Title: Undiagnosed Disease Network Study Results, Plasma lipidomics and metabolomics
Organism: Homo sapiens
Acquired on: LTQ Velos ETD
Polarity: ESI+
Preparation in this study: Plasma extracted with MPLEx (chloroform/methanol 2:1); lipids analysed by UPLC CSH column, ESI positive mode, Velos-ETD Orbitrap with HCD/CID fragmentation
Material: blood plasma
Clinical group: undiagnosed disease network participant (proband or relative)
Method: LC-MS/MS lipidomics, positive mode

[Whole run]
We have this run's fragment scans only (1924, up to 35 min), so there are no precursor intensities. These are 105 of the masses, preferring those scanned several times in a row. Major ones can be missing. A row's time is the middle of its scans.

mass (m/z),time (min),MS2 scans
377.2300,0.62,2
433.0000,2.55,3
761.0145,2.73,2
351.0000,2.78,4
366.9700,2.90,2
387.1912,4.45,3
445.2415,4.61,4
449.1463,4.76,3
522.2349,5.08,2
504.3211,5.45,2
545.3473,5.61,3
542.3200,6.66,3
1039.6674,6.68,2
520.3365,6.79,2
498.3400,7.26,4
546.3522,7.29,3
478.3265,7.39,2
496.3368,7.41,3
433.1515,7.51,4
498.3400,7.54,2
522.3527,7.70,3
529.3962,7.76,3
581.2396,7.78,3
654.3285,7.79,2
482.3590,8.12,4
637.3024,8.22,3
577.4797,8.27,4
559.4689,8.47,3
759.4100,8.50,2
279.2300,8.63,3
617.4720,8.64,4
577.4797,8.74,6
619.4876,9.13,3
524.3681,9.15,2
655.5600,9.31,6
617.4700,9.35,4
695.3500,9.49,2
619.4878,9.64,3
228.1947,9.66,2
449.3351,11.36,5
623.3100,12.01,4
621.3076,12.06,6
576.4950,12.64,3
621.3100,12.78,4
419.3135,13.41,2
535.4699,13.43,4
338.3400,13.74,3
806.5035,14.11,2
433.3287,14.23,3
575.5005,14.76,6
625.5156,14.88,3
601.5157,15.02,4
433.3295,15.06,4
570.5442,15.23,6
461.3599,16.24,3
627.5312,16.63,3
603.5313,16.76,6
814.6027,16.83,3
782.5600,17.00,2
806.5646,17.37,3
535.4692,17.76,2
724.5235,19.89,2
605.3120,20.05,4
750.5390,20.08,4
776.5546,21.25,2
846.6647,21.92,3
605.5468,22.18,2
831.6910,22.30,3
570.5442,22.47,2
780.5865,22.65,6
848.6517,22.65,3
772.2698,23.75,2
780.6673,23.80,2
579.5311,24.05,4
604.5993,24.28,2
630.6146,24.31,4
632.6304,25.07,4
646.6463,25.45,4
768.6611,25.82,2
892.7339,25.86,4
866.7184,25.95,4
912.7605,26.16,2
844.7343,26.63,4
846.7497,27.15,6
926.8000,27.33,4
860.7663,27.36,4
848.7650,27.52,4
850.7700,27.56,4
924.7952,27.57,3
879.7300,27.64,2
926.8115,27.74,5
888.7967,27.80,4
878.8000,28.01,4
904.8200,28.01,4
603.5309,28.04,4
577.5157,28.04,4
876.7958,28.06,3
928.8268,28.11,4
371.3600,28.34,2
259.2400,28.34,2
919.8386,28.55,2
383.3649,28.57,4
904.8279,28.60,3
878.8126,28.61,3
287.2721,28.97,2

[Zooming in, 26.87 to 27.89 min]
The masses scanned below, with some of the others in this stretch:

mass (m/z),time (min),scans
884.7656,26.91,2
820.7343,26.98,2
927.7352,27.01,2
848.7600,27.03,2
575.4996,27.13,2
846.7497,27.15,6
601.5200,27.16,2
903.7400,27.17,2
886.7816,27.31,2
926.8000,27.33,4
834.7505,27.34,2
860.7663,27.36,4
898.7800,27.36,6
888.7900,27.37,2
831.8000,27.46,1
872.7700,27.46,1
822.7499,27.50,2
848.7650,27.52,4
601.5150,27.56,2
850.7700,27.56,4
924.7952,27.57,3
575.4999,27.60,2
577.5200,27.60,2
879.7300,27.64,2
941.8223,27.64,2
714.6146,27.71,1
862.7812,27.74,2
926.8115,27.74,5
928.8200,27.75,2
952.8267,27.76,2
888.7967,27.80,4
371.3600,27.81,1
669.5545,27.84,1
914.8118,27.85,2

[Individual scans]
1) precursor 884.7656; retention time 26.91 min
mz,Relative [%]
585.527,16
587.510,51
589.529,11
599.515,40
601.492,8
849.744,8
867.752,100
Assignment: Tentative composition C56H102NO6+.

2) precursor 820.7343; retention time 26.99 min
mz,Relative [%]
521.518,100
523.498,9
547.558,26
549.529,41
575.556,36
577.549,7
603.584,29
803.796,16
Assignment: Tentative composition C51H98NO6+.

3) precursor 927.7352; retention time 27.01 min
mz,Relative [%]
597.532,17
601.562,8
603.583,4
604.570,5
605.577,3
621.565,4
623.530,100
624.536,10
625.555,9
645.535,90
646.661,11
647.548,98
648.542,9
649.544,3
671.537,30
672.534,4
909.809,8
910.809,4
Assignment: Composition C59H100NaO6+; not identified further. This scan alone may not settle the call.

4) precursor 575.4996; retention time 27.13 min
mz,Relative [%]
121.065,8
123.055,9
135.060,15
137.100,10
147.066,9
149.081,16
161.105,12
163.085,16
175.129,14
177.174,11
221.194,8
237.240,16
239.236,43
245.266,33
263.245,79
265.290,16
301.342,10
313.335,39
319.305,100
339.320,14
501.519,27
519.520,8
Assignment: Tentative composition C37H67O4+. This scan alone may not settle the call. Much of the strong signal is not assigned to this ion.

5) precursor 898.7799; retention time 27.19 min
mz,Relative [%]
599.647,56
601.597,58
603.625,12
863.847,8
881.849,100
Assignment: Composition C57H104NO6+; not identified further. This scan alone may not settle the call.

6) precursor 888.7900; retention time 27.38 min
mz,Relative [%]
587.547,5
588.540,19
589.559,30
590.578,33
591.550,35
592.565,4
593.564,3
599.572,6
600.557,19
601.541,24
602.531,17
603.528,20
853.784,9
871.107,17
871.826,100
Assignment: Tentative composition C56H104NO6+. What was isolated is the M+2 isotope of that ion.

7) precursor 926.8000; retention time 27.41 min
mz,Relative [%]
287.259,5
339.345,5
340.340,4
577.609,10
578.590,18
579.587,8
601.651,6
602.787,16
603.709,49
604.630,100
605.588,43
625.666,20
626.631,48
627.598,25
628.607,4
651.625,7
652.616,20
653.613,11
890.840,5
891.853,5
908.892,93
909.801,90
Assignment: Tentative composition C59H106NO6+. What was isolated is the M+2 isotope of that ion.

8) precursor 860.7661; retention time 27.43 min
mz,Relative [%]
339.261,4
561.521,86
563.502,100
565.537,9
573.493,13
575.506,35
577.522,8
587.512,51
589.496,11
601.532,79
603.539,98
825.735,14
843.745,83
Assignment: Composition C54H102NO6+; not identified further. Likely class: Glycerolipids.
Fragment ions:
m/z 561.521 C37H69O3+
m/z 563.502 C36H67O4+

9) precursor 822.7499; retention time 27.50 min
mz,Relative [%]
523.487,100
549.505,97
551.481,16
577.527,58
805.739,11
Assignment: Tentative composition C51H100NO6+. This scan alone may not settle the call.

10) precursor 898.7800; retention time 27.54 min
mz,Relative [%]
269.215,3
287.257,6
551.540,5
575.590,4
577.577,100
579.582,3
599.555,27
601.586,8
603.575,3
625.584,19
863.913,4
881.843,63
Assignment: Tentative composition C57H104NO6+.

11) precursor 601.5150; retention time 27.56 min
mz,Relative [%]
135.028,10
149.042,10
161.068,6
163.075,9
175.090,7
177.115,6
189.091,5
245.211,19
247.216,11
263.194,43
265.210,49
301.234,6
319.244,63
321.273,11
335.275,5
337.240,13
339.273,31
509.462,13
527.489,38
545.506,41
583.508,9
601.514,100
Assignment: Tentative composition C39H69O4+. This scan alone may not settle the call. Much of the strong signal is not assigned to this ion.

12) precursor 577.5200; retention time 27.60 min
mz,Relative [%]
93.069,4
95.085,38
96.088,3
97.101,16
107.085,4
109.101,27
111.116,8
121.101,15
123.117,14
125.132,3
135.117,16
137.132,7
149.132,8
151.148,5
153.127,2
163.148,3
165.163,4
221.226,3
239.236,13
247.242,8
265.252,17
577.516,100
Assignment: Low-mass fragments fit 165.163 C12H21+, 163.148 C12H19+, 153.127 C10H17O+, 151.148 C11H19+, 149.132 C11H17+, 137.132 C10H17+, 135.117 C10H15+, 125.132 C9H17+, 123.117 C9H15+, 121.101 C9H13+, 111.116 C8H15+, 109.101 C8H13+, 107.085 C8H11+, 97.101 C7H13+, 95.085 C7H11+, 93.069 C7H9+.

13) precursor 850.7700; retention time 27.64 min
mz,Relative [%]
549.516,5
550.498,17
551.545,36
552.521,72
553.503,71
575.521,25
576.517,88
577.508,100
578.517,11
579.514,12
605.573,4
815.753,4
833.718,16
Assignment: Composition C53H102NO6+; not identified further. What was isolated is the M+2 isotope of that ion.

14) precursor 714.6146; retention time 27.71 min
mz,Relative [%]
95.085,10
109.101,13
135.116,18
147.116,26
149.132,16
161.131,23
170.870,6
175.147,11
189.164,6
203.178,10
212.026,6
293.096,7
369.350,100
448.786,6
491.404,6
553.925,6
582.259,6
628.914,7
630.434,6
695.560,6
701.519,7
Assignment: CE 22:6, C49H76O2, [M+NH4]+; cholesteryl ester by its class-specific fragments.
Fragment ions:
m/z 95.085 C7H11+
m/z 109.101 C8H13+
m/z 135.116 C10H15+
m/z 147.116 C11H15+
m/z 149.132 C11H17+
m/z 161.131 C12H17+
m/z 175.147 C13H19+
m/z 203.178 C15H23+
m/z 369.350 C27H45+

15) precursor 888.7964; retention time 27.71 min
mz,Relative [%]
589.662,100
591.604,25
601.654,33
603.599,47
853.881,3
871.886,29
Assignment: Tentative composition C56H106NO6+.
Fragment ions:
m/z 589.662 C42H85+
m/z 591.604 C40H79O2+

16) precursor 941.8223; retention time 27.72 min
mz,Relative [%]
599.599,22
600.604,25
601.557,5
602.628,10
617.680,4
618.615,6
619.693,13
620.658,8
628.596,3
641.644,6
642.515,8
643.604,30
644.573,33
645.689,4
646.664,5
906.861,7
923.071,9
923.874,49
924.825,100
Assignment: Composition C59H109N2O6+; not identified further. Another ion of the same compound would help confirm this.
Fragment ions:
m/z 599.599 C41H77NO+•
m/z 618.615 C41H80NO2+
m/z 641.644 C41H85O4+
m/z 644.573 C42H76O4+•
m/z 924.825 C59H108N2O5+•

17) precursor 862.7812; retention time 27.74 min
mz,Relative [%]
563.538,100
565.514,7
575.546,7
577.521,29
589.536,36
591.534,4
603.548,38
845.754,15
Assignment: Tentative composition C54H104NO6+.
Fragment ions:
m/z 563.538 C37H71O3+
m/z 845.754 C54H101O6+

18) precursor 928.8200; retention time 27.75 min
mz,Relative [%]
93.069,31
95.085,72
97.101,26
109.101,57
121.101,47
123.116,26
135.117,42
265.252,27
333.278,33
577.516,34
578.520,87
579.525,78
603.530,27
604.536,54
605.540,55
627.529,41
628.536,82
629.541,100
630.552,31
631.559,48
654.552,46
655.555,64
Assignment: Composition C59H108NO6+; not identified further. What was isolated is the M+2 isotope of that ion.

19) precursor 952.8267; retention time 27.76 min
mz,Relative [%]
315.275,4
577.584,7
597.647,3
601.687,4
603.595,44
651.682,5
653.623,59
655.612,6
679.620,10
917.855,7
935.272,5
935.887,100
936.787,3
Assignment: Composition C61H110NO6+; not identified further. This scan alone may not settle the call.
Fragment ions:
m/z 653.623 C45H81O2+
m/z 679.620 C43H83O5+

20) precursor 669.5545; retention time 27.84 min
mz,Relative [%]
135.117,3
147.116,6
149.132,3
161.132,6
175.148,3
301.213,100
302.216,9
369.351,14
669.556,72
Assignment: Tentatively the lipid CE 18:3 (C45H74O2, [M+Na]+).
Fragment ions:
m/z 147.116 C11H15+
m/z 161.132 C12H17+
m/z 301.213 C18H30NaO2+
m/z 369.351 C27H45+
m/z 669.556 precursor

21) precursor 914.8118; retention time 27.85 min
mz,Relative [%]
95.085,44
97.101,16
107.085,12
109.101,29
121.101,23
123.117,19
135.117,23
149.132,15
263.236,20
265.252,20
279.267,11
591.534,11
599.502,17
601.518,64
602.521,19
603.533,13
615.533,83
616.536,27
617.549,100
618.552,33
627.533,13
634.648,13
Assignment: [M+NH4]+ of TG 55:4, C58H104O6 (rule-based lipid annotation).
Fragment ions:
m/z 95.085 C7H11+
m/z 97.101 C7H13+
m/z 107.085 C8H11+
m/z 109.101 C8H13+
m/z 121.101 C9H13+
m/z 123.117 C9H15+
m/z 135.117 C10H15+
m/z 149.132 C11H17+
m/z 263.236 C18H31O+
m/z 265.252 C18H33O+
m/z 279.267 C19H35O+
m/z 591.534 C38H71O4+
m/z 599.502 C39H67O4+
m/z 601.518 C39H69O4+
m/z 603.533 C39H71O4+
m/z 615.533 C40H71O4+
m/z 617.549 C40H73O4+
m/z 627.533 C41H71O4+
m/z 634.648 C42H84NO2+

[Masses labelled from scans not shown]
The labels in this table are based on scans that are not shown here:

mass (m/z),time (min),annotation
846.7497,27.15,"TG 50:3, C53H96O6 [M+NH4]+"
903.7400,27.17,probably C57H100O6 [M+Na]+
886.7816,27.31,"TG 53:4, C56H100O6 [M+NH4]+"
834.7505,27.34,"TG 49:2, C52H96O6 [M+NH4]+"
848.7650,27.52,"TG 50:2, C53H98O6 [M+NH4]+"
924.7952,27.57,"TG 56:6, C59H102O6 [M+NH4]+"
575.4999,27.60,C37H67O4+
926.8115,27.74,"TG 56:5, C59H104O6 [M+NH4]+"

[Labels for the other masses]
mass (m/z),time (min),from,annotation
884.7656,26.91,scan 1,tentatively C56H102NO6+
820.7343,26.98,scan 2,tentatively C51H98NO6+
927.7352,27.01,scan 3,probably C59H100NaO6+
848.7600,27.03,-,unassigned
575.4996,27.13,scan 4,tentatively C37H67O4+ (the spectrum may be mixed)
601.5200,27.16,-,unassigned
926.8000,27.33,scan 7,perhaps an isotope peak of C59H106NO6+
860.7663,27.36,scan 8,C54H102NO6+
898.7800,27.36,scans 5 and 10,probably C57H104NO6+
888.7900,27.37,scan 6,perhaps an isotope peak of C56H104NO6+
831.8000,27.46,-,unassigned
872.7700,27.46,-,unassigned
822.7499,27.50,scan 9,tentatively C51H100NO6+
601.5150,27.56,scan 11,tentatively C39H69O4+ (the spectrum may be mixed)
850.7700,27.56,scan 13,perhaps an isotope peak of C53H102NO6+
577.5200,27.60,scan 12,unassigned
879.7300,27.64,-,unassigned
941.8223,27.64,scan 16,probably C59H109N2O6+
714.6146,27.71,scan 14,"CE 22:6, C49H76O2 [M+NH4]+"
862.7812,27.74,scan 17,tentatively C54H104NO6+
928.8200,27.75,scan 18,perhaps an isotope peak of C59H108NO6+
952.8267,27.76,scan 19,probably C61H110NO6+
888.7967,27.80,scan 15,tentatively C56H106NO6+
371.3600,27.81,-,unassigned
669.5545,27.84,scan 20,"tentatively CE 18:3, C45H74O2 [M+Na]+"
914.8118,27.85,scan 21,"TG 55:4, C58H104O6 [M+NH4]+"